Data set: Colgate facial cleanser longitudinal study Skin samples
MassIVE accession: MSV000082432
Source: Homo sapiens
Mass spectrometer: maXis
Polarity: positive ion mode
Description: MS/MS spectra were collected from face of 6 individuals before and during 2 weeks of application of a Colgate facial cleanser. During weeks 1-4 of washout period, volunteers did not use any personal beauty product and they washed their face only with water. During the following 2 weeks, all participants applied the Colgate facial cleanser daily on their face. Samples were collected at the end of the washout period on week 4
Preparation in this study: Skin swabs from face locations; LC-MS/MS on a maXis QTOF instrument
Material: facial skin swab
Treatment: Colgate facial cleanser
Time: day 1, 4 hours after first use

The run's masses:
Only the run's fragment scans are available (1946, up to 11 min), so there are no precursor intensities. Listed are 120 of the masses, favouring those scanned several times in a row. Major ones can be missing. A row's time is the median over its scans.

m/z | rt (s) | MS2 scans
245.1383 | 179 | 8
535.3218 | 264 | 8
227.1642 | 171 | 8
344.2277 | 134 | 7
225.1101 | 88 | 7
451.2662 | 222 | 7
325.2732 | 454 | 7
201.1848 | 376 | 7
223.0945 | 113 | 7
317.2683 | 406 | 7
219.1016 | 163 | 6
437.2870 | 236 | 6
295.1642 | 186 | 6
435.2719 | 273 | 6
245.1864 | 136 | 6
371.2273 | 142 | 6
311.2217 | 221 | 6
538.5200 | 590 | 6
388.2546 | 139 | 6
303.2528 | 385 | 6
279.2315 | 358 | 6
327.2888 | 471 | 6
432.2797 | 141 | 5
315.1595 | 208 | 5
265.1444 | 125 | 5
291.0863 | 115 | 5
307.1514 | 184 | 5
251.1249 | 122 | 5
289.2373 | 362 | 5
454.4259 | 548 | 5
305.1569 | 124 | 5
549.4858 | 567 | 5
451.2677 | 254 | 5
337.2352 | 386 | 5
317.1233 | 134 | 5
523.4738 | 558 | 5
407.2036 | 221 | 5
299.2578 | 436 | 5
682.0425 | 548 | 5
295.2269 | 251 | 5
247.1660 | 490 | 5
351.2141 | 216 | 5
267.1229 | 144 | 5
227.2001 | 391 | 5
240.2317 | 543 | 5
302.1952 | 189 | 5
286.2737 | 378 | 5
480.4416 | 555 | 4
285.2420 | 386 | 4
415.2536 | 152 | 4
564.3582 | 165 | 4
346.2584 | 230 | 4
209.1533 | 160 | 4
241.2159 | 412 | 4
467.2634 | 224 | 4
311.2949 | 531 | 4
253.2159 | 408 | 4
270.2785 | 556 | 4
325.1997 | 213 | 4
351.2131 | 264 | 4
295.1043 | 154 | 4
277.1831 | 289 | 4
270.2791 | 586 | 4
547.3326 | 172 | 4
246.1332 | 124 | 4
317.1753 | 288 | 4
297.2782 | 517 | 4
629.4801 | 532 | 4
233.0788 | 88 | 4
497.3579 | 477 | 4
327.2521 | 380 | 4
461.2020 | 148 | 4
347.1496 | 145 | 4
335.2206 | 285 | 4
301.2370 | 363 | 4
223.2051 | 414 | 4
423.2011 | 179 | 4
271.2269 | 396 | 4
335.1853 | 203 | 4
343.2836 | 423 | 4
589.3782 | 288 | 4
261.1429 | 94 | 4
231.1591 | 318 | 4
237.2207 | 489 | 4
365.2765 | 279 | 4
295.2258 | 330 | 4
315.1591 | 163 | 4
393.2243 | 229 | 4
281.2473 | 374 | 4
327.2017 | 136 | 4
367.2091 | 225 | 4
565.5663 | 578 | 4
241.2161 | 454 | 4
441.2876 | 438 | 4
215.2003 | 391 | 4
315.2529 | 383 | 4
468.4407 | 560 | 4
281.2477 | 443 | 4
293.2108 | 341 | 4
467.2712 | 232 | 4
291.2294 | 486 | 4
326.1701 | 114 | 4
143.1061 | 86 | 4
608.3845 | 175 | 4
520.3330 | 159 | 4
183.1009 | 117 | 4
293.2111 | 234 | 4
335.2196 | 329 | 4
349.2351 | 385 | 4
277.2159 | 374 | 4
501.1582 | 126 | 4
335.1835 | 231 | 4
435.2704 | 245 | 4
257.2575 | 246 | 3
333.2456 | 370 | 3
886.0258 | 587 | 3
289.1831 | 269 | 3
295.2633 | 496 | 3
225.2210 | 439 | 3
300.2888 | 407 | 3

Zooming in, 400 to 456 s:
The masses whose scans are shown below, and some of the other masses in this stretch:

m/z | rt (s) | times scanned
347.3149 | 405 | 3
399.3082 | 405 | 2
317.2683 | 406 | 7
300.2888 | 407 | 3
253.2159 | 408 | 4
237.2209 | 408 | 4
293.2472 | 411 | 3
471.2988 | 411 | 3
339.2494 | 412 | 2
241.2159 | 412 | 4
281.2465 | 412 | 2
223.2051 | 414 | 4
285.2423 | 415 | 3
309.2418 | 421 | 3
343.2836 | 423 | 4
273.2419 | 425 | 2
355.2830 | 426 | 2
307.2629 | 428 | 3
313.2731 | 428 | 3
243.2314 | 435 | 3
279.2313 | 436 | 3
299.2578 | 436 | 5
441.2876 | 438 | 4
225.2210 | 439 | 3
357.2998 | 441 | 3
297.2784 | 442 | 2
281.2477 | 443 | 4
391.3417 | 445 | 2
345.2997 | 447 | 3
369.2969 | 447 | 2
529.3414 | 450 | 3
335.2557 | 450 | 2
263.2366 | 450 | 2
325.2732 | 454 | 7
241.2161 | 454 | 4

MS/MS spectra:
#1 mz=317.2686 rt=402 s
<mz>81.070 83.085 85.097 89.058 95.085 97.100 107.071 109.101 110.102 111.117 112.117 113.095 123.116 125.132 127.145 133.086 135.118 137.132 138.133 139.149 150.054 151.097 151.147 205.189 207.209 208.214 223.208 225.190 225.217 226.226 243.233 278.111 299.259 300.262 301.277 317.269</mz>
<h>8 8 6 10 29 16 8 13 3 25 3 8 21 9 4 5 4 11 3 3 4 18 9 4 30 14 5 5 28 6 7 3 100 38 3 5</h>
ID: Likely the lipid MG 15:0 (C18H36O4, [M+H]+).
Fragment ions: 81.070 C6H9+; 83.085 C6H11+; 95.085 C7H11+; 97.100 C7H13+; 107.071 C4H11O3+; 109.101 C8H13+; 111.117 C8H15+; 113.095 C7H13O+; 123.116 C9H15+; 125.132 C9H17+; 137.132 C10H17+; 151.097 C6H15O4+; 151.147 C11H19+; 207.209 C15H27+; 243.233 C15H31O2+; 299.259 C18H35O3+; 317.269 precursor

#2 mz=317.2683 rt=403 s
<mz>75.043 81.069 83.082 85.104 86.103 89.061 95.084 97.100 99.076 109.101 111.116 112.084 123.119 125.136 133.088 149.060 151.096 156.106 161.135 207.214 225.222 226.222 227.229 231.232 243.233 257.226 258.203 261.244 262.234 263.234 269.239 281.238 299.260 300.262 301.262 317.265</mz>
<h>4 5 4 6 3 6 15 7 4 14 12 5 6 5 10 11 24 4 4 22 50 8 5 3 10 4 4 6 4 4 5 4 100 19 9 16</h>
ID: Likely the lipid MG 15:0 (C18H36O4, [M+H]+).
Fragment ions: 81.069 C6H9+; 95.084 C7H11+; 109.101 C8H13+; 111.116 C8H15+; 151.096 C6H15O4+; 225.222 C15H29O+; 243.233 C15H31O2+; 261.244 C15H33O3+; 299.260 C18H35O3+; 317.265 precursor

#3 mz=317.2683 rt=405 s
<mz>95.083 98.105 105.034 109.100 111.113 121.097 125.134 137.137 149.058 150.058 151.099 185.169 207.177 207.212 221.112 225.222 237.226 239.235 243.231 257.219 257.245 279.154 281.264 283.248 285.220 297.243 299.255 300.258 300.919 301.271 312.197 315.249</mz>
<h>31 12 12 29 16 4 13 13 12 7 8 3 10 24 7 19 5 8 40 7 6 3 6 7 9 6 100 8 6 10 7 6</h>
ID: A weak lead: MG 15:0, C18H36O4, [M+H]+.

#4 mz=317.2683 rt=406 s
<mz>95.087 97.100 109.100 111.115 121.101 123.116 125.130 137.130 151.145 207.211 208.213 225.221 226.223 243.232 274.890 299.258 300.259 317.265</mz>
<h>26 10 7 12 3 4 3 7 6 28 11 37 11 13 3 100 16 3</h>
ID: Likely the lipid MG 15:0 (C18H36O4, [M+H]+).
Fragment ions: 95.087 C7H11+; 109.100 C8H13+; 123.116 C9H15+; 207.211 C15H27+; 225.221 C15H29O+; 243.232 C15H31O2+; 299.258 C18H35O3+; 317.265 precursor

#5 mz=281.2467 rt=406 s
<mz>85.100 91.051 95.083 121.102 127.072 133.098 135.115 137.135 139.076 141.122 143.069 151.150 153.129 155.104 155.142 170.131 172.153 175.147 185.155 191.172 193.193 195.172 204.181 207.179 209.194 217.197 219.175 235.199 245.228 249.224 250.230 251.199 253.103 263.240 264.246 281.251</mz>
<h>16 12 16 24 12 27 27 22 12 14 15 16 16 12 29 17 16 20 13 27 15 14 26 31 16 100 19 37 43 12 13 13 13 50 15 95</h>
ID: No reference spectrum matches. No confident formula. Small ions: 121.102 C9H13+, 85.100 C6H13+.

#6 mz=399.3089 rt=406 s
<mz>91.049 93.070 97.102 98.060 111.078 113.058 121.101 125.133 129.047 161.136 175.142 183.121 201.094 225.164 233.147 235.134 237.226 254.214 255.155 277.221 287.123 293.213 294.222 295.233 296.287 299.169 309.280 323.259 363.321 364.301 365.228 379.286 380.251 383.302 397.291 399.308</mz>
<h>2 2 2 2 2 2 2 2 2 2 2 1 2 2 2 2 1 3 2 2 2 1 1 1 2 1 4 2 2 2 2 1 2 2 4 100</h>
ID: Ion formula probably C21H44NaO5+. Another ion of the same compound would help confirm this.

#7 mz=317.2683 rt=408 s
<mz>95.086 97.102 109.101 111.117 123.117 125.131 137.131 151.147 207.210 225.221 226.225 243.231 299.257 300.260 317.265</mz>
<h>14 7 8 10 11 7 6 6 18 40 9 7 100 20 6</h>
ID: Likely the lipid MG 15:0 (C18H36O4, [M+H]+).
Fragment ions: 95.086 C7H11+; 97.102 C7H13+; 109.101 C8H13+; 111.117 C8H15+; 123.117 C9H15+; 125.131 C9H17+; 137.131 C10H17+; 151.147 C11H19+; 207.210 C15H27+; 225.221 C15H29O+; 243.231 C15H31O2+; 299.257 C18H35O3+; 317.265 precursor

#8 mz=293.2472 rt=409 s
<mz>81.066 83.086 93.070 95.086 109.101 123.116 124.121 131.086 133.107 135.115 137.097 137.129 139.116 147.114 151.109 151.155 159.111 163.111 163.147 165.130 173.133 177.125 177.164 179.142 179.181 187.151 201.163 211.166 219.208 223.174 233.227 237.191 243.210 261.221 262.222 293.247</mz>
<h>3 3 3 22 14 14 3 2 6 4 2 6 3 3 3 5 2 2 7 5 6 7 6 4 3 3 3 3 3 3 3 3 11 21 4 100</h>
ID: A weak lead: FA 18:3 methyl ester, C19H32O2, [M+H]+.
Fragment ions: 83.086 C6H11+; 93.070 C7H9+; 95.086 C7H11+; 109.101 C8H13+; 123.116 C9H15+; 131.086 C10H11+; 135.115 C10H15+; 137.097 C9H13O+; 163.111 C11H15O+; 163.147 C12H19+; 177.164 C13H21+; 179.142 C12H19O+; 233.227 C17H29+; 243.210 C18H27+; 261.221 C18H29O+; 293.247 precursor

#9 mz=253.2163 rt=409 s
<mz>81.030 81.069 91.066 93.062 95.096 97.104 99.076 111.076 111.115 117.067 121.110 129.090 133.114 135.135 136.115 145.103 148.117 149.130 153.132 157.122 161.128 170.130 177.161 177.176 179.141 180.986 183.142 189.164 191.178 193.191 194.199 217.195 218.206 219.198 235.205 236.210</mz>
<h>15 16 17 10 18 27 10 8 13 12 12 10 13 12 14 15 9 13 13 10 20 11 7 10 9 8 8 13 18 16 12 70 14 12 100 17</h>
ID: Ion formula C16H29O2+; adduct and structure open. Possibly formed in the source.

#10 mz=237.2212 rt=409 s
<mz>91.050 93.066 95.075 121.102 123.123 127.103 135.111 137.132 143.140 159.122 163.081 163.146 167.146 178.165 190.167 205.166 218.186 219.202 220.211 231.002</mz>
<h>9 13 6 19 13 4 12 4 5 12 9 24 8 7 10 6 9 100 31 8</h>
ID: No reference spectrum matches. No confident formula. Small ions: 121.102 C9H13+.

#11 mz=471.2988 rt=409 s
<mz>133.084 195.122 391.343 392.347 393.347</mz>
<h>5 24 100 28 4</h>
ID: Likely CCCCCCCCCCCCCCOCCOCCOCCOCCOS(=O)(=O)O or a close isomer (C22H46O8S, [M+H]+).
Fragment ions: 195.122 C8H19O5+; 391.343 C22H47O5+

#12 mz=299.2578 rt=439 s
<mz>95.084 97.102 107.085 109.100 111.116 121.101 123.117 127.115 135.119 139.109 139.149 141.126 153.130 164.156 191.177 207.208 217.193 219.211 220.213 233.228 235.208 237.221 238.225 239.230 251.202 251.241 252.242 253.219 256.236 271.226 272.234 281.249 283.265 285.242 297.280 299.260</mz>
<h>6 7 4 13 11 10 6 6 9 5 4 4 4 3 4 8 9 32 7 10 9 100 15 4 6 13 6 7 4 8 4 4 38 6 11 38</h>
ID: Ion formula C18H35O3+; adduct and structure open.
Fragment ions: 95.084 C7H11+; 97.102 C7H13+; 109.100 C8H13+; 111.116 C8H15+; 121.101 C9H13+; 123.117 C9H15+; 217.193 C16H25+; 219.211 C16H27+; 233.228 C17H29+; 237.221 C16H29O+; 251.202 C16H27O2+; 271.226 C16H31O3+; 281.249 C18H33O2+; 285.242 C17H33O3+; 299.260 precursor

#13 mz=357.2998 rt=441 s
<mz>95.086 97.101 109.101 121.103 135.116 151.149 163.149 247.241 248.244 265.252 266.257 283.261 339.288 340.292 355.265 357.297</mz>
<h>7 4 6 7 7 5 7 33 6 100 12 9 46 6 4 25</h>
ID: [M+H]+ of C21H40O4. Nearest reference: MG 18:1; the fit is partial. The chain is known only by its carbons and double bonds.
Fragment ions: 95.086 C7H11+; 97.101 C7H13+; 109.101 C8H13+; 135.116 C10H15+; 151.149 C11H19+; 163.149 C12H19+; 247.241 C18H31+; 265.252 C18H33O+; 283.261 C18H35O2+; 339.288 C21H39O3+; 357.297 precursor

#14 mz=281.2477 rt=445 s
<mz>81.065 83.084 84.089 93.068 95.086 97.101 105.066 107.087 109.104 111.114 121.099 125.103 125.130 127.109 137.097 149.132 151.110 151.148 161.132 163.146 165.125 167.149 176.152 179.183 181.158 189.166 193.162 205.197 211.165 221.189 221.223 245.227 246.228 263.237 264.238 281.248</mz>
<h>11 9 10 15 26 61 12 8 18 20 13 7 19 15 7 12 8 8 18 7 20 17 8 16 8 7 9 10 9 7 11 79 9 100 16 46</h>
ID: Ion formula C18H33O2+; adduct and structure open.
Fragment ions: 93.068 C7H9+; 95.086 C7H11+; 97.101 C7H13+; 137.097 C9H13O+; 149.132 C11H17+; 151.110 C10H15O+; 151.148 C11H19+; 181.158 C12H21O+; 221.189 C15H25O+; 245.227 C18H29+; 263.237 C18H31O+; 281.248 precursor

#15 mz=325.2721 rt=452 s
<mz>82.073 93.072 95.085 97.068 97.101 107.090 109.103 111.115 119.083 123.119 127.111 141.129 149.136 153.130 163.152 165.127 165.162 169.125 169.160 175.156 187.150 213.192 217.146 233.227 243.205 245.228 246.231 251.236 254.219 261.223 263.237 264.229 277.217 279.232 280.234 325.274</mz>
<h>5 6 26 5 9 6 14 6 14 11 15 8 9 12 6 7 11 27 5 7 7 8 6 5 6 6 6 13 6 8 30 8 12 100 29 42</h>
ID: Ion formula C20H37O3+; adduct and structure open.
Fragment ions: 95.085 C7H11+; 97.101 C7H13+; 127.111 C8H15O+; 165.127 C11H17O+; 165.162 C12H21+; 233.227 C17H29+; 245.228 C18H29+; 251.236 C17H31O+; 261.223 C18H29O+; 263.237 C18H31O+; 277.217 C18H29O2+; 279.232 C18H31O2+; 325.274 precursor

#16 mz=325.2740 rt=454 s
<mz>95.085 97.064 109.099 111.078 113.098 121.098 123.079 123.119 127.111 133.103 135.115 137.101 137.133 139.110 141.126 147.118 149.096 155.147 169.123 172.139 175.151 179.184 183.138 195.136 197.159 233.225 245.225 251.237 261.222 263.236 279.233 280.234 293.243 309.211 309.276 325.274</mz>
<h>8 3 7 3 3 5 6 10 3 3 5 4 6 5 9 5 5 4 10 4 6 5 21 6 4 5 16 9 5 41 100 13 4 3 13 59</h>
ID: Ion formula C20H37O3+; adduct and structure open.
Fragment ions: 95.085 C7H11+; 123.079 C8H11O+; 137.133 C10H17+; 141.126 C9H17O+; 147.118 C11H15+; 149.096 C10H13O+; 169.123 C10H17O2+; 183.138 C11H19O2+; 195.136 C12H19O2+; 233.225 C17H29+; 245.225 C18H29+; 251.237 C17H31O+; 261.222 C18H29O+; 263.236 C18H31O+; 279.233 C18H31O2+; 325.274 precursor

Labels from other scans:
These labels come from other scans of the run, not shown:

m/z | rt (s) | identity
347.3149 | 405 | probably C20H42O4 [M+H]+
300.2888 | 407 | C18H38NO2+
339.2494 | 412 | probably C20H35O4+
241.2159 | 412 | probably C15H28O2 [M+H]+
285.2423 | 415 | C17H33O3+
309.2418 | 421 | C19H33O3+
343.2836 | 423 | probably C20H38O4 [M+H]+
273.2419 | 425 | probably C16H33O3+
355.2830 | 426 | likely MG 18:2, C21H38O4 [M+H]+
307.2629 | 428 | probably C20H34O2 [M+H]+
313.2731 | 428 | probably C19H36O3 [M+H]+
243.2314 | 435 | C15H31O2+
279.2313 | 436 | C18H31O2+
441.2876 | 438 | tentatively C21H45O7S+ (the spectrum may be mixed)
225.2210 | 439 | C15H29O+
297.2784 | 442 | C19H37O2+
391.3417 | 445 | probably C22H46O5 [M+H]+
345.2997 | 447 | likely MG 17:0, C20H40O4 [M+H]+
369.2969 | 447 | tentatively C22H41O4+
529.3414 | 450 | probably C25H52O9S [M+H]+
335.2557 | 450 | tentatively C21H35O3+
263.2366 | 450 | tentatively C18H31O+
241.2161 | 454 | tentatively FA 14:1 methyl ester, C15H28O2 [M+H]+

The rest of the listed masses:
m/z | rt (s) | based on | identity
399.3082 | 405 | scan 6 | tentatively C21H44NaO5+
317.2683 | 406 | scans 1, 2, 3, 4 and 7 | likely MG 15:0, C18H36O4 [M+H]+
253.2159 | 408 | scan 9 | probably C16H29O2+
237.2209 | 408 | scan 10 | unassigned
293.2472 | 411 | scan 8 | tentatively FA 18:3 methyl ester, C19H32O2 [M+H]+
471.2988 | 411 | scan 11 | likely CCCCCCCCCCCCCCOCCOCCOCCOCCOS(=O)(=O)O or an isomer, C22H46O8S [M+H]+, usually a lab contaminant
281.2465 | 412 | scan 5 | unassigned
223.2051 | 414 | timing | probably [M+H-H2O]+ of the molecule that gives 241.2159 (C15H28O2)
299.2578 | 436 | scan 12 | C18H35O3+
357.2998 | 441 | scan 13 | tentatively MG 18:1 or an isomer, C21H40O4 [M+H]+
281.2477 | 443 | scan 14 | C18H33O2+
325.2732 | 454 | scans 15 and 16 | C20H37O3+

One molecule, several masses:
- At 412 s, 2 masses probably come from one molecule, C15H28O2: 241.2159 [M+H]+ and 223.2051 [M+H-H2O]+.